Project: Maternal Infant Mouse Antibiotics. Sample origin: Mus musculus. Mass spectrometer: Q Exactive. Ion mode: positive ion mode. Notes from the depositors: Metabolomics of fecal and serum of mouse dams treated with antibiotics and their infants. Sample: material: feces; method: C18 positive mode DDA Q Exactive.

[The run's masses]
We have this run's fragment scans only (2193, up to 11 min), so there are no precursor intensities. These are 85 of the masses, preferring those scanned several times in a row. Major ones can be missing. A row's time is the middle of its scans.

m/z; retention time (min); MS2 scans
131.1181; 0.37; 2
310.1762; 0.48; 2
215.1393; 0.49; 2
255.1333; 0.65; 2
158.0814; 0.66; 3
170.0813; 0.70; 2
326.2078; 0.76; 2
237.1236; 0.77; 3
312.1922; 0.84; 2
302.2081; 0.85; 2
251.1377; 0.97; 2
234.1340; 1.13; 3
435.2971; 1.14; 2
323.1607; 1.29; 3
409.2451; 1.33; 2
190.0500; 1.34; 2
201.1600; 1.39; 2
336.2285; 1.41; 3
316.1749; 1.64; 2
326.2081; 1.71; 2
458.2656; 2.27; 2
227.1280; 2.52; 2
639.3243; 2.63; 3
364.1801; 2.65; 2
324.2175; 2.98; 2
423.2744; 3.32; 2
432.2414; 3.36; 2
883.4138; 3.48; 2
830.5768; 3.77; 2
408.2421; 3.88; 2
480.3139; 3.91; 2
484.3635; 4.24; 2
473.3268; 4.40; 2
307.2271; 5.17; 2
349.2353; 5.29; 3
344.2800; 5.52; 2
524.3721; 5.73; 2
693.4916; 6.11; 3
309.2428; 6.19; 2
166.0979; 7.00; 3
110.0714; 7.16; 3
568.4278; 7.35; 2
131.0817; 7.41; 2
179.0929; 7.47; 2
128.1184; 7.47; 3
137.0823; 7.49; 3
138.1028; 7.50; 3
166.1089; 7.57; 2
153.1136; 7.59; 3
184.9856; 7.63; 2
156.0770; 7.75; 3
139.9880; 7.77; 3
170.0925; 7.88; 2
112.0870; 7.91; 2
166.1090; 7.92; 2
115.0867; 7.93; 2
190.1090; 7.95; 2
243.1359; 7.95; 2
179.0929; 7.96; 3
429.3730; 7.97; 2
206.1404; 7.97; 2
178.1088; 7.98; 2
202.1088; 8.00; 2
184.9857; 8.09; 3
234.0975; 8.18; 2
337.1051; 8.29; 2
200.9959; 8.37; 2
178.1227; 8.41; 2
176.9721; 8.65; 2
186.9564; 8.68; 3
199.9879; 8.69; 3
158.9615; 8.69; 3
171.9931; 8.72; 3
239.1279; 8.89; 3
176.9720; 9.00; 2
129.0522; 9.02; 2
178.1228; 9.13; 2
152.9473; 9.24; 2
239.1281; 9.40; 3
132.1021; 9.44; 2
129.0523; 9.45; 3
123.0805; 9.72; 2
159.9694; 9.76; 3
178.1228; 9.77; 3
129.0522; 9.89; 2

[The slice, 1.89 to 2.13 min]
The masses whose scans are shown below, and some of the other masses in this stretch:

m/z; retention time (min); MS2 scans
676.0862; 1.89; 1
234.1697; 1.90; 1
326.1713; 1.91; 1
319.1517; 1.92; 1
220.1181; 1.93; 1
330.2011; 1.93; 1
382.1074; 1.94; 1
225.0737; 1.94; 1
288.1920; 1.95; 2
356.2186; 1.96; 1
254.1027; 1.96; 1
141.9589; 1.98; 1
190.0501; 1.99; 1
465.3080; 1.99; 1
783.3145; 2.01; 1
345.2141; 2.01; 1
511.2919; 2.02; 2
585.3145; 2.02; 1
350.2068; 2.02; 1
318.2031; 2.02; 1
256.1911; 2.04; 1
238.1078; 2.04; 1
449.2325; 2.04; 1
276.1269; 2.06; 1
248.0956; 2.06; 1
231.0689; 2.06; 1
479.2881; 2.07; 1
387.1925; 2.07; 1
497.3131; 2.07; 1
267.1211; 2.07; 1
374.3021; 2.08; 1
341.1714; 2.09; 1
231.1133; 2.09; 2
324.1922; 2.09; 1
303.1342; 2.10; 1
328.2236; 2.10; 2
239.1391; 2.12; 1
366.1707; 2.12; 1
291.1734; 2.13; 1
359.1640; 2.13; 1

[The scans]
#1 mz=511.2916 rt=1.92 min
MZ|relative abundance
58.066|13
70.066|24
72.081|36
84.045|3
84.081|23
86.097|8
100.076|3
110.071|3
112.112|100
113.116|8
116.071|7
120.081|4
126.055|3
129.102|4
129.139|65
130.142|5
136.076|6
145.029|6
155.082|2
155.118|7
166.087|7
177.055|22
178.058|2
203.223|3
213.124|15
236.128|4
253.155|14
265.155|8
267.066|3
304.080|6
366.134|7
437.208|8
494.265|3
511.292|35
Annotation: Best ion formula, uncertain: C28H39N4O5+. Estimated probability 0.66.
Fragment ions:
58.066 C3H8N+
70.066 C4H8N+
72.081 C4H10N+
84.081 C5H10N+
86.097 C5H12N+
112.112 C7H14N+
116.071 C5H10NO2+
129.102 C6H13N2O+
129.139 C7H17N2+
136.076 C8H10NO+
145.029 C9H5O2+
155.118 C8H15N2O+
166.087 C9H12NO2+
177.055 C10H9O3+
213.124 C10H17N2O3+
236.128 C13H18NO3+
253.155 C13H21N2O3+
265.155 C14H21N2O3+
366.134 C21H20NO5+
437.208 C25H29N2O5+ loss of C3H10N2
511.292 C28H39N4O5+ (precursor)

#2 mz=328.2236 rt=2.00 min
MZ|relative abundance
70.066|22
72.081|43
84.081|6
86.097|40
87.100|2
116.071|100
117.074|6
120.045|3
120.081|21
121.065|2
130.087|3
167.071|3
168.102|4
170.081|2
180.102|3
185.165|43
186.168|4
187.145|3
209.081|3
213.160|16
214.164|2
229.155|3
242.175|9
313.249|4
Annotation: C16H30N3O4+; most likely C16H29N3O4 as [M+H]+. No structure assigned. Estimated probability 0.97. Likely class: Carboxylic acids and derivatives.
Ranked candidates for C16H29N3O4 [M+H]+:
Ile-Val-Pro, CCC(C)C(N)C(=O)NC(C(=O)N1CCCC1C(=O)O)C(C)C 0.10
Val-Ile-Pro, CCC(C)C(NC(=O)C(N)C(C)C)C(=O)N1CCCC1C(=O)O 0.08
Leu-Val-Pro, CC(C)CC(N)C(=O)NC(C(=O)N1CCCC1C(=O)O)C(C)C 0.06
Val-Leu-Pro, CC(C)CC(NC(=O)C(N)C(C)C)C(=O)N1CCCC1C(=O)O 0.04
something else 0.72
Fragment ions:
70.066 C4H8N+
72.081 C4H10N+
84.081 C5H10N+
86.097 C5H12N+
116.071 C5H10NO2+
120.081 C8H10N+
185.165 C10H21N2O+
213.160 C11H21N2O2+
242.175 C13H24NO3+ loss of C3H6N2O

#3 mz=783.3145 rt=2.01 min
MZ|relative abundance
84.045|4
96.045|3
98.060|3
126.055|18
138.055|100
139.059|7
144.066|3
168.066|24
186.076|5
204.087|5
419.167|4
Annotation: By mass alone: 168.066 C8H10NO3+, 138.055 C7H8NO2+, 126.055 C6H8NO2+. No formula scored well. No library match.

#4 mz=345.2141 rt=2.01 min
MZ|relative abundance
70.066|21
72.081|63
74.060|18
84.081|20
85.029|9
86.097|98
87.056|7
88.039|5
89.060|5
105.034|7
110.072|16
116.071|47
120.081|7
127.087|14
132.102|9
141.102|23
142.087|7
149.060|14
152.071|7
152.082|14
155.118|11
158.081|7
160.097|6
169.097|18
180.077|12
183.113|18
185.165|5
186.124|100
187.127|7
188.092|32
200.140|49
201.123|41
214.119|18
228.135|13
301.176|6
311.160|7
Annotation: C15H29N4O5+; most likely C15H28N4O5 as [M+H]+. No structure assigned. Estimated probability 0.96.
Fragment ions:
70.066 C4H8N+
72.081 C4H10N+
74.060 C3H8NO+
84.081 C5H10N+
85.029 C4H5O2+
86.097 C5H12N+
87.056 C3H7N2O+
88.039 C3H6NO2+
89.060 C4H9O2+
105.034 C7H5O+
110.072 C5H8N3+
116.071 C5H10NO2+
120.081 C8H10N+
127.087 C6H11N2O+
132.102 C6H14NO2+
141.102 C7H13N2O+
142.087 C7H12NO2+
149.060 C9H9O2+
152.071 C8H10NO2+
152.082 C7H10N3O+
155.118 C8H15N2O+
158.081 C7H12NO3+
160.097 C7H14NO3+
169.097 C8H13N2O2+
180.077 C8H10N3O2+
183.113 C9H15N2O2+
185.165 C10H21N2O+
186.124 C8H16N3O2+
188.092 C8H14NO4+
200.140 C9H18N3O2+
201.123 C9H17N2O3+
214.119 C9H16N3O3+
228.135 C10H18N3O3+
301.176 C14H25N2O5+ loss of CH4N2

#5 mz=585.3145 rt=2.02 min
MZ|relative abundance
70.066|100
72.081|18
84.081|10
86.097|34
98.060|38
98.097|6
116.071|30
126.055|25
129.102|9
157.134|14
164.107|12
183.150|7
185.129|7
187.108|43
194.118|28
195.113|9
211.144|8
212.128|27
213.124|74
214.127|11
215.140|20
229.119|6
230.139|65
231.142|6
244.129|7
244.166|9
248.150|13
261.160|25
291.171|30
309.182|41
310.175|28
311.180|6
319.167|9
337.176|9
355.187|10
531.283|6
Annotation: C27H45N4O10+; most likely C27H44N4O10 as [M+H]+. No structure assigned. Estimated probability 0.86. Likely class: Carboxylic acids and derivatives. This scan alone may not settle the call.
Ranked candidates for C27H44N4O10 [M+H]+:
CC(C)CC(NCC(=O)C(O)C(O)C(O)CO)C(=O)N1CCCC1C(=O)N1CCCC1C(=O)N1CCCC1C(=O)O (in silico) 0.10
CCC(C)C(NCC(=O)C(O)C(O)C(O)CO)C(=O)N1CCCC1C(=O)N1CCCC1C(=O)N1CCCC1C(=O)O (in silico) 0.04
something else 0.86
Fragment ions:
70.066 C4H8N+
72.081 C4H10N+
84.081 C5H10N+
86.097 C5H12N+
98.060 C5H8NO+
98.097 C6H12N+
116.071 C5H10NO2+
126.055 C6H8NO2+
129.102 C6H13N2O+
157.134 C8H17N2O+
164.107 C10H14NO+
183.150 C10H19N2O+
185.129 C9H17N2O2+
187.108 C8H15N2O3+
194.118 C11H16NO2+
195.113 C10H15N2O2+
211.144 C11H19N2O2+
212.128 C11H18NO3+
213.124 C10H17N2O3+
215.140 C10H19N2O3+
229.119 C10H17N2O4+
230.139 C11H20NO4+
244.129 C10H18N3O4+
244.166 C11H22N3O3+
248.150 C11H22NO5+
261.160 C15H21N2O2+
291.171 C16H23N2O3+
309.182 C16H25N2O4+
319.167 C17H23N2O4+
337.176 C17H25N2O5+
355.187 C17H27N2O6+
531.283 C27H39N4O7+ loss of 3 H2O

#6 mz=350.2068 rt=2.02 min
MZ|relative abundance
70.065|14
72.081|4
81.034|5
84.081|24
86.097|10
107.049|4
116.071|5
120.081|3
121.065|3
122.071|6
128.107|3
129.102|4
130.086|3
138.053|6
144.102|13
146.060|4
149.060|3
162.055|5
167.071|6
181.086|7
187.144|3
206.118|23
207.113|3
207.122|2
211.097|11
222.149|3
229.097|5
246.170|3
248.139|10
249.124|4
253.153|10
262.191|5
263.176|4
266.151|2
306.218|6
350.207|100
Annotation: Elutes with scan 2, and together they fit one molecule, C16H29N3O4, as [M+H]+ there and [M+Na]+ here. That would make the ion C16H29N3NaO4+.
Fragment ions:
70.065 C4H8N+
72.081 C4H10N+
81.034 C5H5O+
84.081 C5H10N+
86.097 C5H12N+
107.049 C7H7O+
116.071 C5H10NO2+
120.081 C8H10N+
121.065 C8H9O+
122.071 C6H8N3+
128.107 C7H14NO+
129.102 C6H13N2O+
130.086 C6H12NO2+
138.053 C5H9NNaO2+
144.102 C7H14NO2+
146.060 C9H8NO+
149.060 C9H9O2+
162.055 C9H8NO2+
167.071 C9H11O3+
181.086 C10H13O3+
187.144 C9H19N2O2+
206.118 C12H16NO2+
207.113 C11H15N2O2+
211.097 C11H15O4+
222.149 C13H20NO2+
246.170 C12H24NO4+
248.139 C13H18N3O2+
249.124 C13H17N2O3+
253.153 C11H22N2NaO3+ loss of C5H7NO
262.191 C15H24N3O+
263.176 C15H23N2O2+
266.151 C13H20N3O3+
350.207 C16H29N3NaO4+ (precursor)

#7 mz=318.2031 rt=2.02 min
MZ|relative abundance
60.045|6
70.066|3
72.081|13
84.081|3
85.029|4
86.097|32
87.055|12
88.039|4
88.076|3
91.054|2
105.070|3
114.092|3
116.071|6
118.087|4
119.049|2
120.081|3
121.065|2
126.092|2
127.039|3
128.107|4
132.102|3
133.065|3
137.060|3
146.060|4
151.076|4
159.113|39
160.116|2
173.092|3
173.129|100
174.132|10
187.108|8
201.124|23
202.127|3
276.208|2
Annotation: C14H28N3O5+; most likely C14H27N3O5 as [M+H]+. No structure assigned. Estimated probability 0.96. Likely class: Carboxylic acids and derivatives.
Ranked candidates for C14H27N3O5 [M+H]+:
Ser-Val-Ile, CCC(C)C(NC(=O)C(NC(=O)C(N)CO)C(C)C)C(=O)O 0.20
Ser-Val-Leu, CC(C)CC(NC(=O)C(NC(=O)C(N)CO)C(C)C)C(=O)O 0.15
Ser-Leu-Val, CC(C)CC(NC(=O)C(N)CO)C(=O)NC(C(=O)O)C(C)C 0.07
something else 0.58
Fragment ions:
60.045 C2H6NO+
72.081 C4H10N+
85.029 C4H5O2+
86.097 C5H12N+
87.055 C3H7N2O+
88.039 C3H6NO2+
116.071 C5H10NO2+
118.087 C5H12NO2+
159.113 C7H15N2O2+
173.129 C8H17N2O2+
187.108 C8H15N2O3+
201.124 C9H17N2O3+

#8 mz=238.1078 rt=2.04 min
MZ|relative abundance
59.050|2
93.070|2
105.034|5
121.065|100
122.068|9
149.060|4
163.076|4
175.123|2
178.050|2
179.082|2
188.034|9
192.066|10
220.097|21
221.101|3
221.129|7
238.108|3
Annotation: Likely 4-[2-(4-hydroxyphenyl)ethylamino]-4-oxobutanoic acid, O=C(O)CCC(=O)NCCc1ccc(O)cc1 (C12H15NO4, [M+H]+). Estimated probability 0.74. Likely class: Phenols.
Ranked candidates for C12H15NO4 [M+H]+:
4-[2-(4-hydroxyphenyl)ethylamino]-4-oxobutanoic acid, O=C(O)CCC(=O)NCCc1ccc(O)cc1 0.74
something else 0.26
Fragment ions:
105.034 C7H5O+
121.065 C8H9O+ from *CCc1ccc(O)cc1
149.060 C9H9O2+ loss of C3H7NO2
192.066 C10H10NO3+ loss of C2H6O
220.097 C12H14NO3+ loss of H2O
238.108 C12H16NO4+ (precursor)

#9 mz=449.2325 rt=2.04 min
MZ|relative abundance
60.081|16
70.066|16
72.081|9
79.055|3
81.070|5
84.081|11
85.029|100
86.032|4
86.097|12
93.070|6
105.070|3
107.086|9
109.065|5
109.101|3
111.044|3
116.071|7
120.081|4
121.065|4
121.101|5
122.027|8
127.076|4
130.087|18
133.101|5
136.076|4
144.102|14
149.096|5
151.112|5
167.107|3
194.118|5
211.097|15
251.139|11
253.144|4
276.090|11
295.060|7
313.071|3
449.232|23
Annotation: By mass alone: 144.102 C7H14NO2+, 133.101 C10H13+, 130.087 C6H12NO2+, 116.071 C5H10NO2+, 109.065 C7H9O+, 107.086 C8H11+, 93.070 C7H9+, 86.097 C5H12N+, 85.029 C4H5O2+, 84.081 C5H10N+, 81.070 C6H9+, 72.081 C4H10N+, 70.066 C4H8N+, 60.081 C3H10N+. Tentative formulas, best first: C20H37N2O7S+, score 0.29. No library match.

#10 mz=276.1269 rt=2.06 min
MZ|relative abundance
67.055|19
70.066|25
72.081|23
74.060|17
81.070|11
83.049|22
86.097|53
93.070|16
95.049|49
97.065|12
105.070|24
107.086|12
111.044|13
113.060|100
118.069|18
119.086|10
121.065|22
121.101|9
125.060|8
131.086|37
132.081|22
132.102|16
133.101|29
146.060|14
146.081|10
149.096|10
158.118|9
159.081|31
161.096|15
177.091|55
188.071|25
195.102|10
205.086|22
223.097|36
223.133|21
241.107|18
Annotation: Tentative formulas, best first: C12H22NO4S+, score 0.59. The first would be C12H21NO4S as [M+H]+. Assuming C12H22NO4S+: fragment formulas: 195.102 C11H15O3+, 177.091 C11H13O2+, 161.096 C11H13O+, 159.081 C11H11O+, 158.118 C8H16NO2+, 149.096 C10H13O+, 146.081 C6H12NO3+, 146.060 C9H8NO+, 133.101 C10H13+, 132.102 C6H14NO2+, 132.081 C9H10N+, 131.086 C10H11+, 125.060 C7H9O2+, 121.065 C8H9O+, 119.086 C9H11+, 118.069 C5H12NS+, 113.060 C6H9O2+, 111.044 C6H7O2+, 107.086 C8H11+, 105.070 C8H9+, 97.065 C6H9O+, 95.049 C6H7O+, 93.070 C7H9+, 86.097 C5H12N+, 83.049 C5H7O+, 81.070 C6H9+, 74.060 C3H8NO+, 72.081 C4H10N+, 70.066 C4H8N+, 67.055 C5H7+. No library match.

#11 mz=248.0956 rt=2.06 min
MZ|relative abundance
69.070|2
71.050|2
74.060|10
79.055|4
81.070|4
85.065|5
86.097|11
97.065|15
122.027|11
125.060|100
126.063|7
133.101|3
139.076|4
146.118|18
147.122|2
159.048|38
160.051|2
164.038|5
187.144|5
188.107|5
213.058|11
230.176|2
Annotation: Best ion formula, uncertain: C10H18NO4S+. Estimated probability 0.57.
Fragment ions:
74.060 C3H8NO+
85.065 C5H9O+
86.097 C5H12N+
97.065 C6H9O+
122.027 C3H8NO2S+
125.060 C7H9O2+
146.118 C7H16NO2+
159.048 C7H11O2S+ loss of C3H7NO2
164.038 C5H10NO3S+ loss of C5H8O
213.058 C10H13O3S+ loss of H2O + NH3

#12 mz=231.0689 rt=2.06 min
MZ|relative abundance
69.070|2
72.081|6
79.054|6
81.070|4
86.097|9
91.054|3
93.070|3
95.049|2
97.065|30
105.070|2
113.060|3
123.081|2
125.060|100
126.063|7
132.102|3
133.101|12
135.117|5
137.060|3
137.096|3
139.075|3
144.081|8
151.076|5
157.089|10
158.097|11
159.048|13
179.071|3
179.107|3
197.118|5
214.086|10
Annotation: Best ion formula, uncertain: C10H15O4S+. Estimated probability 0.60.
Fragment ions:
79.054 C6H7+
81.070 C6H9+
97.065 C6H9O+
125.060 C7H9O2+
133.101 C10H13+ loss of H2O4S
135.117 C10H15+ loss of O4S
151.076 C9H11O2+ loss of CH4O2S
159.048 C7H11O2S+ loss of C3H4O2

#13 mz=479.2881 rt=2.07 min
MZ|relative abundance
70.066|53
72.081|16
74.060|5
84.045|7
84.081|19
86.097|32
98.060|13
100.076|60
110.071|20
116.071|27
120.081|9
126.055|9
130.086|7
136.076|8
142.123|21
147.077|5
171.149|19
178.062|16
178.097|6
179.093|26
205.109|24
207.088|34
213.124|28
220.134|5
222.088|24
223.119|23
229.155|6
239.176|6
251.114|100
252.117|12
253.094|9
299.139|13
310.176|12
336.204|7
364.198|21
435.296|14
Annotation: By mass alone: 171.149 C9H19N2O+, 142.123 C8H16NO+, 136.076 C8H10NO+, 130.086 C6H12NO2+, 126.055 C6H8NO2+, 120.081 C8H10N+, 116.071 C5H10NO2+, 110.071 C5H8N3+, 100.076 C5H10NO+, 98.060 C5H8NO+, 86.097 C5H12N+, 84.081 C5H10N+, 84.045 C4H6NO+, 72.081 C4H10N+, 70.066 C4H8N+. No formula scored well. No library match.

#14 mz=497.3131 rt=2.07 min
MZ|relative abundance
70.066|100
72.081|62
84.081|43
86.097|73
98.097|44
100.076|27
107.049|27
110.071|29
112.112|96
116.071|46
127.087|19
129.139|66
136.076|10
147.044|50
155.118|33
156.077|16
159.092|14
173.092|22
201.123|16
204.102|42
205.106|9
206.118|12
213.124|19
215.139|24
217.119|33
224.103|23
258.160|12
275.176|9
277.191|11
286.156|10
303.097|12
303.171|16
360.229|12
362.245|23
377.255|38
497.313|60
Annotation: C28H41N4O4+; most likely C28H40N4O4 as [M+H]+. No structure assigned. This scan alone may not settle the call. Estimated probability 0.86.
Ranked candidates for C28H40N4O4 [M+H]+:
O=C1CC(c2ccc(O)cc2)NCCCNCCCCN(C(=O)CCc2ccc(O)cc2)CCCN1 (in silico) 0.16
something else 0.84
Fragment ions:
70.066 C4H8N+
72.081 C4H10N+
84.081 C5H10N+
86.097 C5H12N+
98.097 C6H12N+
100.076 C5H10NO+
107.049 C7H7O+
110.071 C5H8N3+
112.112 C7H14N+
116.071 C5H10NO2+
127.087 C6H11N2O+
129.139 C7H17N2+
136.076 C8H10NO+
147.044 C9H7O2+
155.118 C8H15N2O+
156.077 C6H10N3O2+
159.092 C10H11N2+
173.092 C7H13N2O3+
201.123 C9H17N2O3+
204.102 C12H14NO2+
206.118 C12H16NO2+
213.124 C10H17N2O3+
215.139 C10H19N2O3+
217.119 C9H17N2O4+
224.103 C10H14N3O3+
258.160 C15H20N3O+
275.176 C16H23N2O2+
277.191 C16H25N2O2+
286.156 C16H20N3O2+
303.171 C17H23N2O3+
360.229 C20H30N3O3+
362.245 C20H32N3O3+
377.255 C20H33N4O3+
497.313 C28H41N4O4+ (precursor)

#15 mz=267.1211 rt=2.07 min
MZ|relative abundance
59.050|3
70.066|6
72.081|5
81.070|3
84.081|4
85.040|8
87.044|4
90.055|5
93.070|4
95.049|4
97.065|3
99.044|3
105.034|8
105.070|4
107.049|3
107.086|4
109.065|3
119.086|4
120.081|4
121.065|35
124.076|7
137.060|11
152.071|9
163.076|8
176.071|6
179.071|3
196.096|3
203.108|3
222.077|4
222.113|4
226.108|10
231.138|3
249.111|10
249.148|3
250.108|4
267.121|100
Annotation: Losses from the precursor: H2O to 249.111. By mass alone: 137.060 C8H9O2+, 124.076 C7H10NO+, 121.065 C8H9O+, 120.081 C8H10N+, 119.086 C9H11+, 109.065 C7H9O+, 107.086 C8H11+, 107.049 C7H7O+, 105.070 C8H9+, 99.044 C5H7O2+, 97.065 C6H9O+, 95.049 C6H7O+, 93.070 C7H9+, 90.055 C3H8NO2+, 87.044 C4H7O2+, 85.040 C3H5N2O+, 84.081 C5H10N+, 81.070 C6H9+, 72.081 C4H10N+, 70.066 C4H8N+, 59.050 C3H7O+. No formula scored well. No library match.

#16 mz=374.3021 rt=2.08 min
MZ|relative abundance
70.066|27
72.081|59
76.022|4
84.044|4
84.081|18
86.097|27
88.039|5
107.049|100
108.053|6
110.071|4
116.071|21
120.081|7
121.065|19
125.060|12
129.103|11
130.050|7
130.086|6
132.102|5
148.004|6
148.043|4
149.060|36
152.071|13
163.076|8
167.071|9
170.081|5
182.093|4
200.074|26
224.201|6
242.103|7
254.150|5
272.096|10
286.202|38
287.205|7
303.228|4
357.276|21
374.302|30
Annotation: Best ion formula, uncertain: C19H40N3O4+. Estimated probability 0.70.
Fragment ions:
70.066 C4H8N+
72.081 C4H10N+
84.044 C4H6NO+
84.081 C5H10N+
86.097 C5H12N+
88.039 C3H6NO2+
107.049 C7H7O+
110.071 C5H8N3+
116.071 C5H10NO2+
120.081 C8H10N+
121.065 C8H9O+
125.060 C7H9O2+
129.103 C6H13N2O+
130.050 C5H8NO3+
130.086 C6H12NO2+
132.102 C6H14NO2+
149.060 C9H9O2+
152.071 C8H10NO2+
163.076 C10H11O2+
167.071 C9H11O3+
170.081 C8H12NO3+
182.093 C8H12N3O2+
224.201 C14H26NO+
286.202 C15H28NO4+ loss of C4H12N2
303.228 C15H31N2O4+ loss of C4H9N
357.276 C19H37N2O4+ loss of NH3
374.302 C19H40N3O4+ (precursor)

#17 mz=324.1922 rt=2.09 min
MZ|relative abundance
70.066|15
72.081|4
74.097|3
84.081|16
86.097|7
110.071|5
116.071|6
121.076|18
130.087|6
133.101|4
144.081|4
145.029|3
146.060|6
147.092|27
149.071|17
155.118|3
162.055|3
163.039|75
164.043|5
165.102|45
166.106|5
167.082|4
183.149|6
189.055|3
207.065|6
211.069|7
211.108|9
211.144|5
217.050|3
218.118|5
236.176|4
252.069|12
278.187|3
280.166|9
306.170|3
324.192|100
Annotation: Best ion formula, uncertain: C16H26N3O4+. Estimated probability 0.57.
Fragment ions:
70.066 C4H8N+
72.081 C4H10N+
74.097 C4H12N+
84.081 C5H10N+
86.097 C5H12N+
110.071 C5H8N3+
116.071 C5H10NO2+
121.076 C7H9N2+
130.087 C6H12NO2+
133.101 C10H13+
144.081 C10H10N+
146.060 C9H8NO+
147.092 C9H11N2+
149.071 C8H9N2O+
162.055 C9H8NO2+
163.039 C9H7O3+
165.102 C9H13N2O+
167.082 C8H11N2O2+
183.149 C10H19N2O+
207.065 C11H11O4+
211.108 C10H15N2O3+
211.144 C11H19N2O2+
218.118 C13H16NO2+
236.176 C13H22N3O+ loss of C3H4O3
278.187 C15H24N3O2+ loss of CH2O2
280.166 C14H22N3O3+ loss of C2H4O
324.192 C16H26N3O4+ (precursor)

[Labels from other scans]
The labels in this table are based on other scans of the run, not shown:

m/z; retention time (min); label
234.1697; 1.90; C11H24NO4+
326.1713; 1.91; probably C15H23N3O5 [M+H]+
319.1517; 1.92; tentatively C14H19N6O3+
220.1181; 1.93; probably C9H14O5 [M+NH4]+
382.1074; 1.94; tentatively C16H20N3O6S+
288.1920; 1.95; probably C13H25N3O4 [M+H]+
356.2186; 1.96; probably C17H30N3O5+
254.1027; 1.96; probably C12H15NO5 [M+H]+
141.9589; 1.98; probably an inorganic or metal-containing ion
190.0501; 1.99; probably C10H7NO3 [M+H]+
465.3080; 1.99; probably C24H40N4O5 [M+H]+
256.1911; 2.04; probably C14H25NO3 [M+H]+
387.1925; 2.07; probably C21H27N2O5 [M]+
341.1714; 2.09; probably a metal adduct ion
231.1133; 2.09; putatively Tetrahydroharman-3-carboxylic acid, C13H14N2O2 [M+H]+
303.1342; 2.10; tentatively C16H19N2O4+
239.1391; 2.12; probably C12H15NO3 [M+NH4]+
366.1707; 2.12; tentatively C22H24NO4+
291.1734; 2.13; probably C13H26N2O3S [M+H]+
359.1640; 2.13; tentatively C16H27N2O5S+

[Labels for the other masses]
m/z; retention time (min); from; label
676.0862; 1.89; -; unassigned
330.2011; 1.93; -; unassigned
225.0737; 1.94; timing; probably [M+Na]+ of the molecule that gives 220.1181 (C9H14O5)
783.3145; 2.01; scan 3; unassigned
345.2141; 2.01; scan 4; probably C15H28N4O5 [M+H]+
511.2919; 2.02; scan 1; tentatively C28H39N4O5+
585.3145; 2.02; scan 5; probably C27H44N4O10 [M+H]+
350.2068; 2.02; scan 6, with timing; probably [M+Na]+ of the molecule that gives 328.2236 (C16H29N3O4)
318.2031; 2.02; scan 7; probably C14H27N3O5 [M+H]+
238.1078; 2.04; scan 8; likely 4-[2-(4-hydroxyphenyl)ethylamino]-4-oxobutanoic acid, C12H15NO4 [M+H]+
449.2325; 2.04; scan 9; unassigned
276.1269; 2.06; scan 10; unassigned
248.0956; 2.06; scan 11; tentatively C10H18NO4S+
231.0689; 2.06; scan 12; tentatively C10H15O4S+
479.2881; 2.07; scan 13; unassigned
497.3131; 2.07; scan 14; probably C28H40N4O4 [M+H]+
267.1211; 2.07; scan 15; unassigned
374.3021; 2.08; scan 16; tentatively C19H40N3O4+
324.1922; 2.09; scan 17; tentatively C16H26N3O4+
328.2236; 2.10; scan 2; probably C16H29N3O4 [M+H]+

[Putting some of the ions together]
- At 1.93 min, 2 masses probably come from one molecule, C9H14O5: 220.1181 [M+NH4]+ and 225.0737 [M+Na]+.
- At 2.10 min, 2 masses probably come from one molecule, C16H29N3O4: 328.2236 [M+H]+ and 350.2068 [M+Na]+.